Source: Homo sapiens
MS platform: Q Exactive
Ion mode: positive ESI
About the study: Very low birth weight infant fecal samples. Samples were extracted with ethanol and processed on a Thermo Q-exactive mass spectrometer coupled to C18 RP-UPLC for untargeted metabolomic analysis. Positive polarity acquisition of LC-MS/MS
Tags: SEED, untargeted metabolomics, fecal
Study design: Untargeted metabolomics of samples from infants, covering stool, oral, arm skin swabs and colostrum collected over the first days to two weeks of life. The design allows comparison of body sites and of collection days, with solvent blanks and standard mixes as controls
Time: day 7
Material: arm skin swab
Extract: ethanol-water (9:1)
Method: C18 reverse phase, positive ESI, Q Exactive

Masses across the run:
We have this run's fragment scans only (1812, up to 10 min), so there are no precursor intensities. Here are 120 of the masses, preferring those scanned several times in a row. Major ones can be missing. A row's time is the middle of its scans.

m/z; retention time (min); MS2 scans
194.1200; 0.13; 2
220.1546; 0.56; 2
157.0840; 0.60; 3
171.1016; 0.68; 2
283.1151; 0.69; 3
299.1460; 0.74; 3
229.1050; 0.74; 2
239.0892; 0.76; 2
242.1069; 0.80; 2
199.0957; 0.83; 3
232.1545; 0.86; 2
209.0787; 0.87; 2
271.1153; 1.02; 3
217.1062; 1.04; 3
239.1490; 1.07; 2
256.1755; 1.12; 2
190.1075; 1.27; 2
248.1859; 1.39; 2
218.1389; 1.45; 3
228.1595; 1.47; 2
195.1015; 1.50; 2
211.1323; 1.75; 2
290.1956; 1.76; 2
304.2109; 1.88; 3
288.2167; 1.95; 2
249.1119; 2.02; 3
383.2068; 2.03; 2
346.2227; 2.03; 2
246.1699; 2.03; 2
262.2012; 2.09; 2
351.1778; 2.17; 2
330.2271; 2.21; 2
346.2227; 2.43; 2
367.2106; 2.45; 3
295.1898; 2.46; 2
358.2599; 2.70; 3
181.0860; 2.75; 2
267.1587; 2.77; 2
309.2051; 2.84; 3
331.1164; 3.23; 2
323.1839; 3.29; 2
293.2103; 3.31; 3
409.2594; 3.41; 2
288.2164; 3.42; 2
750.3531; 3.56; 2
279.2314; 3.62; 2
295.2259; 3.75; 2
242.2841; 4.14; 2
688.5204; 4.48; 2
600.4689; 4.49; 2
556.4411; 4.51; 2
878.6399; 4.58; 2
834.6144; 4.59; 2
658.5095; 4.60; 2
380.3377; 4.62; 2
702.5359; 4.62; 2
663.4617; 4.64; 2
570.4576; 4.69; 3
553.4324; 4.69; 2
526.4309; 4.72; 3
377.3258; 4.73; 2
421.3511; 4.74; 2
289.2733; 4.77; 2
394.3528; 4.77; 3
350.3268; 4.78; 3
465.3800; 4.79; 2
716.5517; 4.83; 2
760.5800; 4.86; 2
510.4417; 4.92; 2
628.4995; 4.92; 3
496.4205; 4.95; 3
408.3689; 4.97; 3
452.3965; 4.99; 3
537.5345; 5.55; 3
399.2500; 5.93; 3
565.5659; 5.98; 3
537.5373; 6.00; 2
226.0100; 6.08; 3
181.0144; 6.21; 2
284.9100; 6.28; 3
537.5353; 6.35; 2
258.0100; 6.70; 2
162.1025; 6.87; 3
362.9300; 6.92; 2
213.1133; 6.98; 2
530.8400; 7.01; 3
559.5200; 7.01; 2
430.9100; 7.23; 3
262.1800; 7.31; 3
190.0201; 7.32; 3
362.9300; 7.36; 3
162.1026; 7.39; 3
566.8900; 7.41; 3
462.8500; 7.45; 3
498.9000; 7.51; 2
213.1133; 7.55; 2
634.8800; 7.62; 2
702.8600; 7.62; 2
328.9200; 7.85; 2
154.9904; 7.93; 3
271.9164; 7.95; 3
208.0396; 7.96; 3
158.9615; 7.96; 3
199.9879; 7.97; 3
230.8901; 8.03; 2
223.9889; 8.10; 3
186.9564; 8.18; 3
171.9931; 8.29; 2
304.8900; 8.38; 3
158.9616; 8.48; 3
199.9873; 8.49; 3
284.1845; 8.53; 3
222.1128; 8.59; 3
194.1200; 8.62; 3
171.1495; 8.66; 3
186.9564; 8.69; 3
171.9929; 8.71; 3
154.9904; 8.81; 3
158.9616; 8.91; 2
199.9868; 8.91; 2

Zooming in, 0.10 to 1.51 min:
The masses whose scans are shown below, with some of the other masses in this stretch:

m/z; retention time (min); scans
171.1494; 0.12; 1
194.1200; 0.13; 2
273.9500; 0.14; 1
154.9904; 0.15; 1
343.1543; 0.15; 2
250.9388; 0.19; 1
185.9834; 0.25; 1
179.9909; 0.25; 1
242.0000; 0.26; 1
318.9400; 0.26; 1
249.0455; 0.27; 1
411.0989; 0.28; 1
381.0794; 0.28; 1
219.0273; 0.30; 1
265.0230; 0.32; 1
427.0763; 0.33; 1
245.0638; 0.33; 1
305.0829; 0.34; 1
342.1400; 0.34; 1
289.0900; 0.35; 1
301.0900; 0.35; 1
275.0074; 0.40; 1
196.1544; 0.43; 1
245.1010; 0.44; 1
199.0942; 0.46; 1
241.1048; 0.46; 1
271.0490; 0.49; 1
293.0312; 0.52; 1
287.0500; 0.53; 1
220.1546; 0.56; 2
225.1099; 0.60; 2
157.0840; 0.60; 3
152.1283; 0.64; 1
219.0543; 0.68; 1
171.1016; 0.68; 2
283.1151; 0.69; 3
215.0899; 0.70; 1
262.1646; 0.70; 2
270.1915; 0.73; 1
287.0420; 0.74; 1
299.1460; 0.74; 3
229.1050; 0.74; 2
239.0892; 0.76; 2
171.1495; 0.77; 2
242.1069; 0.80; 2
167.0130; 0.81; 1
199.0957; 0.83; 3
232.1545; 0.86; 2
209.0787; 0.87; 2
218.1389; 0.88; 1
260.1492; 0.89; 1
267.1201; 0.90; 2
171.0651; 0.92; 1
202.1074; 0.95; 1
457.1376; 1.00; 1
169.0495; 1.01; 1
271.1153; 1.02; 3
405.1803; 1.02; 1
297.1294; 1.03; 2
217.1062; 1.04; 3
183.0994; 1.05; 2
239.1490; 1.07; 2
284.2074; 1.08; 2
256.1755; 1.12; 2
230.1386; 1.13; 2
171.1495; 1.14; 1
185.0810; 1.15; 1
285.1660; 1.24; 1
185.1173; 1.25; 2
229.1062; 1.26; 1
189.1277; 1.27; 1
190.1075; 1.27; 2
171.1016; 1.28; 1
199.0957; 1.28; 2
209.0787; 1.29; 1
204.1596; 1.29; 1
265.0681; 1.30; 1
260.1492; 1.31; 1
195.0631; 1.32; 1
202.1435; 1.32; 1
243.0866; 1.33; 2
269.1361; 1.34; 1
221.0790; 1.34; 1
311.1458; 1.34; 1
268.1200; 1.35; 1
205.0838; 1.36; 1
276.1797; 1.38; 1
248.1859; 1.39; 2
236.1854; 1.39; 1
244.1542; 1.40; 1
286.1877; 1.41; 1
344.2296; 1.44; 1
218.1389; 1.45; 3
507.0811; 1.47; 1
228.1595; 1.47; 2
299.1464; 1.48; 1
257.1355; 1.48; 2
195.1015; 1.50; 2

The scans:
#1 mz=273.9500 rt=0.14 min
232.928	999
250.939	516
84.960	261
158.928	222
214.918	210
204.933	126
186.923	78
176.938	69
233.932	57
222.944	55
Reads as inorganic or metal-containing ion. Confidence 0.80.

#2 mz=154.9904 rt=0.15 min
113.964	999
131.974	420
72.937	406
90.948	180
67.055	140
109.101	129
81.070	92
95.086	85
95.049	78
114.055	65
Probably not a sample metabolite as such: iron adduct ion, FeC4H7N2O+. Confidence 0.96.

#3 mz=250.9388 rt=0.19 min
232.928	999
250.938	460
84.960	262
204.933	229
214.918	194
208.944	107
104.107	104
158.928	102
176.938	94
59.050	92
Reads as inorganic or metal-containing ion. Confidence 0.80.

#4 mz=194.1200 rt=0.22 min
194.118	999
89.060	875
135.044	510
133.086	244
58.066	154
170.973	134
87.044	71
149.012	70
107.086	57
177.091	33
Likely formula C11H15NO2 ([M+H]+, ion C11H16NO2+). Confidence 0.87.
Annotated peaks: 194.118 = precursor; 135.044 = C8H7O2+ loss of C3H9N; 107.086 = C8H11+ loss of C3H5NO2; 87.044 = C4H7O2+ loss of C7H9N; 58.066 = C3H8N+ loss of C8H8O2

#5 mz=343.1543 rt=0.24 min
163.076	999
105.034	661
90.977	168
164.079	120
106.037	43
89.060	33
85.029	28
[M+H]+ of C20H22O5; best candidate, uncertain: Di(propylene glycol) dibenzoate, CC(COCC(C)OC(=O)c1ccccc1)OC(=O)c1ccccc1. Confidence 0.60.
Ranked candidates for C20H22O5 [M+H]+: 0.60 Di(propylene glycol) dibenzoate, CC(COCC(C)OC(=O)c1ccccc1)OC(=O)c1ccccc1; 0.11 2-(2-benzoyloxypropoxy)propyl benzoate, CC(COC(=O)c1ccccc1)OCC(C)OC(=O)c1ccccc1; 0.10 3-(3-benzoyloxypropoxy)propyl benzoate, O=C(OCCCOCCCOC(=O)c1ccccc1)c1ccccc1; 0.09 2-(1-benzoyloxypropan-2-yloxy)propyl benzoate, CC(COC(=O)c1ccccc1)OC(C)COC(=O)c1ccccc1; 0.10 something else
Annotated peaks: 163.076 = C10H11O2+ loss of C10H12O3; 105.034 = C7H5O+

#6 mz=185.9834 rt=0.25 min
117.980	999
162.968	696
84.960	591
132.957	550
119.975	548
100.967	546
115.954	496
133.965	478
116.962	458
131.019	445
Reads as inorganic or metal-containing ion. Confidence 0.80.

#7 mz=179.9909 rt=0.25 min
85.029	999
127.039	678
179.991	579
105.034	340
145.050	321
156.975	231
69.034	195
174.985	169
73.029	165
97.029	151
No confident formula. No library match.

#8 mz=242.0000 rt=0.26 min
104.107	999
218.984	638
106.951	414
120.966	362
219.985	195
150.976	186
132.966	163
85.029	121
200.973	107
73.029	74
Reads as inorganic or metal-containing ion. A better scan would help confirm this. Confidence 0.78.

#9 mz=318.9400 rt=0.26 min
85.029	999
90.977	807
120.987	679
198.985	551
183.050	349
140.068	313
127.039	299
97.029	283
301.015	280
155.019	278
Reads as inorganic or metal-containing ion. A better scan would help confirm this. Confidence 0.78.

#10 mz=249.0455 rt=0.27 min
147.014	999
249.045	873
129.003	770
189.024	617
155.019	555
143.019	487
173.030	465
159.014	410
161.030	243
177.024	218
Precursor loses C2H4O2 to 189.024. Formula candidates: C6H9N4O7+ 0.14. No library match.

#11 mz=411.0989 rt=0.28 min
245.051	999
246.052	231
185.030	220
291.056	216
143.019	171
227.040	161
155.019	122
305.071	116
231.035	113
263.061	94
Precursor loses C6H12O6 to 231.035. Formula candidates: C12H19N4O12+ 0.25. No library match.

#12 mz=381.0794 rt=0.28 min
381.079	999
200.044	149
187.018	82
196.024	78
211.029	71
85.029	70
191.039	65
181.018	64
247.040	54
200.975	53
Ion formula probably C15H18NaO10+. A better scan would help confirm this. Confidence 0.78.
Annotated peaks: 381.079 = precursor; 200.044 = C10H9NaO3+•; 85.029 = C4H5O2+

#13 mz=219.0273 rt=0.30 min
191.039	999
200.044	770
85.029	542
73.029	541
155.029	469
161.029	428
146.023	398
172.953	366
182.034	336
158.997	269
Ion formula probably C6H12KO6+. A better scan would help confirm this. Some main peaks are unassigned, so the spectrum may be mixed.

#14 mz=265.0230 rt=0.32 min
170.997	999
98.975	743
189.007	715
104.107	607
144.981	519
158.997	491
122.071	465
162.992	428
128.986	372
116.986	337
Probably not a sample metabolite as such: calcium adduct ion, CaC7H13O8+. A better scan would help confirm this. Confidence 0.95.

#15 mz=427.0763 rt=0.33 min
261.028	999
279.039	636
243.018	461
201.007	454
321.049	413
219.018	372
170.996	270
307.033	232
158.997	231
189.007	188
No confident formula. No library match.

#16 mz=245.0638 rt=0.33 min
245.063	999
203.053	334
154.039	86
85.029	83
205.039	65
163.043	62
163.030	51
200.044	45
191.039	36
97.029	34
Likely formula C8H14O7 ([M+Na]+, ion C8H14NaO7+). Confidence 0.86.
Annotated peaks: 245.063 = precursor; 203.053 = C6H12NaO6+ loss of C2H2O; 97.029 = C5H5O2+; 85.029 = C4H5O2+ loss of C4H9NaO5

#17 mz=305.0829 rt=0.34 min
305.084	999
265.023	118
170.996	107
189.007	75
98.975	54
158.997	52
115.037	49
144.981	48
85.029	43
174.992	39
Ion formula probably C10H18NaO9+. A better scan would help confirm this.

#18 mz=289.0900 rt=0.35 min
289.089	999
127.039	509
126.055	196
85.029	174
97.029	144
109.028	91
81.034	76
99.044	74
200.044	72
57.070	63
Precursor loses C6H12O6 to 109.028. Small ions: 85.029 C4H5O2+, 57.070 C4H9+. No confident formula. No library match.

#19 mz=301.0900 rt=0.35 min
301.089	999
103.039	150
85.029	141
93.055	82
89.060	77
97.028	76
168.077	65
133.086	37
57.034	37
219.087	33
Ion formula C11H18NaO8+; adduct and structure open. A better scan would help confirm this. Confidence 0.92.
Annotated peaks: 301.089 = precursor; 219.087 = C9H15O6+ loss of C2H3NaO2; 133.086 = C6H13O3+ loss of C5H5NaO5; 103.039 = C4H7O3+ loss of C7H11NaO5; 97.028 = C5H5O2+; 93.055 = C3H9O3+; 89.060 = C4H9O2+; 85.029 = C4H5O2+; 57.034 = C3H5O+

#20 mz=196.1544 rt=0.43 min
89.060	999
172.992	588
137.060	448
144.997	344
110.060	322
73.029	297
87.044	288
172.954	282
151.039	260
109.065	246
[M+NH4]+ of C8H18O4; a weak lead is 2-[2-(2-Ethoxyethoxy)ethoxy]ethanol, CCOCCOCCOCCO or something close to it. Some main peaks are unassigned, so the spectrum may be mixed.

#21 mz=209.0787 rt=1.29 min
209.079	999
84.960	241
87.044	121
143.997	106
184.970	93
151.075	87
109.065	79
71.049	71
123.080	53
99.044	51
Likely formula C9H14O4 ([M+Na]+, ion C9H14NaO4+). This ion alone may not settle the call. Confidence 0.79.
Annotated peaks: 209.079 = precursor; 151.075 = C9H11O2+; 123.080 = C8H11O+ loss of CH3NaO3; 109.065 = C7H9O+ loss of C2H5NaO3; 99.044 = C5H7O2+ loss of C4H7NaO2; 87.044 = C4H7O2+ loss of C5H7NaO2; 71.049 = C4H7O+ loss of C5H7NaO3

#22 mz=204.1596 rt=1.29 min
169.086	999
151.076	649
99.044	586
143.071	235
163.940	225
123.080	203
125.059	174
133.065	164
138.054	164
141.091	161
Ion formula probably C10H22NO3+. Some main peaks are unassigned, so the spectrum may be mixed.

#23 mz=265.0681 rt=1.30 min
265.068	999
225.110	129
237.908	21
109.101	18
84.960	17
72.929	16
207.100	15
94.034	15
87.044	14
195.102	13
Ion formula C11H14NaO6+; adduct and structure open. This ion alone may not settle the call.

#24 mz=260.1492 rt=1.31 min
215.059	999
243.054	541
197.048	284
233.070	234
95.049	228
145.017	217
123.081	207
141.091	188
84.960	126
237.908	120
Ion formula probably C12H22NO5+. A better scan would help confirm this. Some main peaks are unassigned, so the spectrum may be mixed.

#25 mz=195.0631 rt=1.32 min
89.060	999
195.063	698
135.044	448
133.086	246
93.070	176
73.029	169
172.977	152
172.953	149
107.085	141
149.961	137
Ion formula probably C8H12NaO4+. A better scan would help confirm this. Confidence 0.77.
Annotated peaks: 195.063 = precursor; 135.044 = C8H7O2+; 93.070 = C7H9+ loss of CH3NaO4; 89.060 = C4H9O2+ loss of C4H3NaO2; 73.029 = C3H5O2+ loss of C5H7NaO2

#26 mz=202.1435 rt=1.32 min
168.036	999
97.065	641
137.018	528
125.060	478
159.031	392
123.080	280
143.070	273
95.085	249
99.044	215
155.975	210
Likely formula C10H16O3 ([M+NH4]+, ion C10H20NO3+). Confidence 0.80.
Annotated peaks: 143.070 = C7H11O3+ loss of C3H9N; 125.060 = C7H9O2+; 123.080 = C8H11O+; 99.044 = C5H7O2+ loss of C5H13NO; 97.065 = C6H9O+ loss of C4H11NO2; 95.085 = C7H11+ loss of C3H9NO3

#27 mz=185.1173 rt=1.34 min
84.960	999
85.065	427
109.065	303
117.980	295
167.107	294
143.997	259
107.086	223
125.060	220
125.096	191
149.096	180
Likely formula C10H16O3 ([M+H]+, ion C10H17O3+). Confidence 0.84.
Annotated peaks: 167.107 = C10H15O2+ loss of H2O; 149.096 = C10H13O+ loss of 2 H2O; 125.096 = C8H13O+ loss of C2H4O2; 125.060 = C7H9O2+ loss of C3H8O; 109.065 = C7H9O+ loss of C3H8O2; 107.086 = C8H11+ loss of C2H6O3; 85.065 = C5H9O+ loss of C5H8O2

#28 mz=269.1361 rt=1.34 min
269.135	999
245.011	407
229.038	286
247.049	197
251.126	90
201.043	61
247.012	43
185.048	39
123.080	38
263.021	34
Precursor loses H2O to 251.126. No confident formula. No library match.

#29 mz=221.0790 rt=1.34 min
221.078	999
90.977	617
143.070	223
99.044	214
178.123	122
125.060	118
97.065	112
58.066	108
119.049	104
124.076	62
Ion formula probably C10H14NaO4+. A better scan would help confirm this.

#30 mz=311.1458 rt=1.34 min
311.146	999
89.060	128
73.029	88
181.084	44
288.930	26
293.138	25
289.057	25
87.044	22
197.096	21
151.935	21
Ion formula probably C14H24NaO6+. A better scan would help confirm this. Confidence 0.77.
Annotated peaks: 311.146 = precursor; 181.084 = C8H14NaO3+ loss of C6H10O3; 89.060 = C4H9O2+; 87.044 = C4H7O2+; 73.029 = C3H5O2+

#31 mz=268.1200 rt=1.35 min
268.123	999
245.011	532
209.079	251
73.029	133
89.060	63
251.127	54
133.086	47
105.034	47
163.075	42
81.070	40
Small ions: 89.060 C4H9O2+, 81.070 C6H9+, 73.029 C3H5O2+. No confident formula. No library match.

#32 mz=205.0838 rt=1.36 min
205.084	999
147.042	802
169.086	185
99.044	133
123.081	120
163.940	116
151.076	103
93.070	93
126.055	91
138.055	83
Ion formula probably C10H14NaO3+. Confidence 0.65.
Ranked candidates for C10H14O3 [M+Na]+: 0.05 2,2,6-trimethyl-7,7a-dihydro-3aH-1,3-benzodioxol-4-one, CC1=CC(=O)C2OC(C)(C)OC2C1; 0.04 2,2-dimethyl-4,4a,8,8a-tetrahydro-1,3-benzodioxin-5-one, CC1(C)OCC2C(=O)C=CCC2O1; 0.03 2,2,3a-trimethyl-4,7a-dihydro-1,3-benzodioxol-5-one, CC1(C)OC2C=CC(=O)CC2(C)O1; 0.88 something else
Annotated peaks: 205.084 = precursor; 169.086 = C9H13O3+ loss of CHNa; 151.076 = C9H11O2+ loss of CH3NaO; 147.042 = C7H8NaO2+ loss of C3H6O; 123.081 = C8H11O+ loss of C2H3NaO2; 99.044 = C5H7O2+ loss of C5H7NaO; 93.070 = C7H9+ loss of C3H5NaO3

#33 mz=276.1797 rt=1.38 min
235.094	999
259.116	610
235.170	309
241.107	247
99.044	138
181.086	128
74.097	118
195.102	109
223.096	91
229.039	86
Ion formula C13H26NO5+; adduct and structure open. A better scan would help confirm this. Some main peaks are unassigned, so the spectrum may be mixed.

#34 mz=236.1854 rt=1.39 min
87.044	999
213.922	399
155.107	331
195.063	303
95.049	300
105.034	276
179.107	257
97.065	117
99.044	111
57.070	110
Ion formula probably C11H26NO4+. Confidence 0.60.
Annotated peaks: 155.107 = C9H15O2+; 99.044 = C5H7O2+; 97.065 = C6H9O+; 95.049 = C6H7O+; 87.044 = C4H7O2+; 57.070 = C4H9+ loss of C7H17NO4

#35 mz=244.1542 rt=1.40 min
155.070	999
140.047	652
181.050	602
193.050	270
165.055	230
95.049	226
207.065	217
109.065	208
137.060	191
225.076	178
Likely formula C12H18O4 ([M+NH4]+, ion C12H22NO4+). Confidence 0.77.
Annotated peaks: 155.070 = C8H11O3+ loss of C4H11NO; 140.047 = C7H8O3+•; 109.065 = C7H9O+ loss of C5H13NO3; 95.049 = C6H7O+ loss of C6H15NO3

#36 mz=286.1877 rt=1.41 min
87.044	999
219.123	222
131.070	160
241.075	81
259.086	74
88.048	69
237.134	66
Ion formula probably C11H28NO7+. A better scan would help confirm this. Confidence 0.65.
Annotated peaks: 237.134 = C10H21O6+; 219.123 = C10H19O5+; 131.070 = C6H11O3+; 87.044 = C4H7O2+

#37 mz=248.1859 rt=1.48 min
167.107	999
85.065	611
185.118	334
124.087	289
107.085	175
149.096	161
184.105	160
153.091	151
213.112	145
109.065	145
Likely formula C12H22O4 ([M+NH4]+, ion C12H26NO4+). Confidence 0.83.
Annotated peaks: 185.118 = C10H17O3+; 167.107 = C10H15O2+; 153.091 = C9H13O2+; 149.096 = C10H13O+; 109.065 = C7H9O+; 107.085 = C8H11+; 85.065 = C5H9O+ loss of C7H17NO3

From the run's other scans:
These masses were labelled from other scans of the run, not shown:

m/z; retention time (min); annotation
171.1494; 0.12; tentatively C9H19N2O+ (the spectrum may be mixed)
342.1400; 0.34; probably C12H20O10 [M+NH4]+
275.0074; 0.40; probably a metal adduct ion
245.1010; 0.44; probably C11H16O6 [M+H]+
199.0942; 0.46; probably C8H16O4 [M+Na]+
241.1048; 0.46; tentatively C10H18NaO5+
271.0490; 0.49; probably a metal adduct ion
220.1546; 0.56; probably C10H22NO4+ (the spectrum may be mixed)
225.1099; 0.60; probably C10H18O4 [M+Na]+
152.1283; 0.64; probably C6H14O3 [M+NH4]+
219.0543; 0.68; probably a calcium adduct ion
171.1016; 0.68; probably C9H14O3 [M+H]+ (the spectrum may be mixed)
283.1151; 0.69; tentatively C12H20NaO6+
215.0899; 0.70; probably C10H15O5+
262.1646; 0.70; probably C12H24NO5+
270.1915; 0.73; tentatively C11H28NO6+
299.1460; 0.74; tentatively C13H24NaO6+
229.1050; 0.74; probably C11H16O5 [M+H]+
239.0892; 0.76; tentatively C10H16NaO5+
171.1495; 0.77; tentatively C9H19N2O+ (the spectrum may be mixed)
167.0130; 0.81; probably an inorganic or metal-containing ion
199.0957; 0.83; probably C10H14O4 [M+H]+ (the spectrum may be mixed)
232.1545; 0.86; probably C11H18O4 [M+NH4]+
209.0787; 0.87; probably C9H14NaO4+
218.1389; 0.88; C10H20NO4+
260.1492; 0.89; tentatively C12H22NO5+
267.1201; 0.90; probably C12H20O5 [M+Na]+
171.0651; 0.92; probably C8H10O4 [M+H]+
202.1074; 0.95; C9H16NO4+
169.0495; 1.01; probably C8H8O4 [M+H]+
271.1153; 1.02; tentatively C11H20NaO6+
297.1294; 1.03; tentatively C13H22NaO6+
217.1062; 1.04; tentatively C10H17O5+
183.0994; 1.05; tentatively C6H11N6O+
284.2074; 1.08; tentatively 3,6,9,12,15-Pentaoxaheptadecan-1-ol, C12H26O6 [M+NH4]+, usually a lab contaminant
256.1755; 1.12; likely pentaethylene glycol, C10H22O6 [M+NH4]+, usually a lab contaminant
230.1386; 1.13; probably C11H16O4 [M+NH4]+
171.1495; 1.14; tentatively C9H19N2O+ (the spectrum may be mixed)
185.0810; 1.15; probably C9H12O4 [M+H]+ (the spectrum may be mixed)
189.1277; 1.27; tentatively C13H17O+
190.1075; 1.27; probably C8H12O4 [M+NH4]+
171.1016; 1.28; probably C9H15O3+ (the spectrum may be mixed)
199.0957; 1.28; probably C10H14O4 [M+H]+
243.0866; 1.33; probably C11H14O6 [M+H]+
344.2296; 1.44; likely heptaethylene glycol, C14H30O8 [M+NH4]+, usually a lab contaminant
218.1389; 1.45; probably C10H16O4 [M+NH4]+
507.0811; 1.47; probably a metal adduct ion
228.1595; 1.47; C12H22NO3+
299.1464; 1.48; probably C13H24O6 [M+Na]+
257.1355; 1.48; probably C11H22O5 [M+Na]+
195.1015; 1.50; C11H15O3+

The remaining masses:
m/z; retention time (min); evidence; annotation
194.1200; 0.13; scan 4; probably C11H15NO2 [M+H]+
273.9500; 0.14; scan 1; probably an inorganic or metal-containing ion
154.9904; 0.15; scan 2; probably an iron adduct ion
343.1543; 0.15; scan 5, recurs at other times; tentatively Di(propylene glycol) dibenzoate, C20H22O5 [M+H]+, usually a lab contaminant (perhaps background, or a peak's tail)
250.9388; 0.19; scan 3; probably an inorganic or metal-containing ion
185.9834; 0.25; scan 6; probably an inorganic or metal-containing ion
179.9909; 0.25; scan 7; unknown
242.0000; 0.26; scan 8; probably an inorganic or metal-containing ion
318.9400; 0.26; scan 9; probably an inorganic or metal-containing ion
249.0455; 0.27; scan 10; unknown
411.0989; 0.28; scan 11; unknown
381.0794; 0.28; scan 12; tentatively C15H18NaO10+
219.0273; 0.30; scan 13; tentatively C6H12KO6+ (the spectrum may be mixed)
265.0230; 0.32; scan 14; probably a calcium adduct ion
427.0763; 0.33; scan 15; unknown
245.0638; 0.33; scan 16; probably C8H14O7 [M+Na]+
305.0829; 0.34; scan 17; tentatively C10H18NaO9+
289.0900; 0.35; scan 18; unknown
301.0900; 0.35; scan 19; probably C11H18NaO8+
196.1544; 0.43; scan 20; tentatively 2-[2-(2-Ethoxyethoxy)ethoxy]ethanol or an isomer, C8H18O4 [M+NH4]+ (the spectrum may be mixed), usually a lab contaminant
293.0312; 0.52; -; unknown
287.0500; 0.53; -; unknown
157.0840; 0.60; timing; probably [M+Na]+ of the molecule that gives 152.1283 (C6H14O3)
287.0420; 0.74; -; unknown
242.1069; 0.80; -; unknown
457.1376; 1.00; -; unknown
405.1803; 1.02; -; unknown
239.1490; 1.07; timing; probably [M+H]+ of the molecule that gives 256.1755 (likely pentaethylene glycol), usually a lab contaminant
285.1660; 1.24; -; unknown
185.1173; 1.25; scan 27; probably C10H16O3 [M+H]+
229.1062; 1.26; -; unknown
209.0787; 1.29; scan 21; probably C9H14O4 [M+Na]+
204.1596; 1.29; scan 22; tentatively C10H22NO3+ (the spectrum may be mixed)
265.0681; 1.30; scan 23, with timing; probably [M+Na]+ of the molecule that gives 243.0866 (C11H14O6)
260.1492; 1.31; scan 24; tentatively C12H22NO5+ (the spectrum may be mixed)
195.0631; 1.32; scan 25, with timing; probably [M+Na]+ of the molecule that gives 190.1075 (C8H12O4)
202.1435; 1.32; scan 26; probably C10H16O3 [M+NH4]+
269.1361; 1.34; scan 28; unknown
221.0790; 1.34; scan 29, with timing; probably [M+Na]+ of the molecule that gives 199.0957 (C10H14O4)
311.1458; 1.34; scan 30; tentatively C14H24NaO6+
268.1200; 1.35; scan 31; unknown
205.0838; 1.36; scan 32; tentatively C10H14NaO3+
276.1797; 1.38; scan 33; probably C13H26NO5+ (the spectrum may be mixed)
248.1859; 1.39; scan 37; probably C12H22O4 [M+NH4]+
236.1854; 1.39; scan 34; tentatively C11H26NO4+
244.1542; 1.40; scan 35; probably C12H18O4 [M+NH4]+
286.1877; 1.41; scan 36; tentatively C11H28NO7+

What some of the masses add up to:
- At 0.64 min, 2 masses probably come from one molecule, C6H14O3: 152.1283 [M+NH4]+ and 157.0840 [M+Na]+.
- At 1.12 min, 2 masses probably come from one molecule, likely pentaethylene glycol (C10H22O6), usually a lab contaminant: 256.1755 [M+NH4]+ and 239.1490 [M+H]+.
- At 1.27 min, 2 masses probably come from one molecule, C8H12O4: 190.1075 [M+NH4]+ and 195.0631 [M+Na]+.
- At 1.28 min, 2 masses probably come from one molecule, C10H14O4: 199.0957 [M+H]+ and 221.0790 [M+Na]+.
- At 1.33 min, 2 masses probably come from one molecule, C11H14O6: 243.0866 [M+H]+ and 265.0681 [M+Na]+.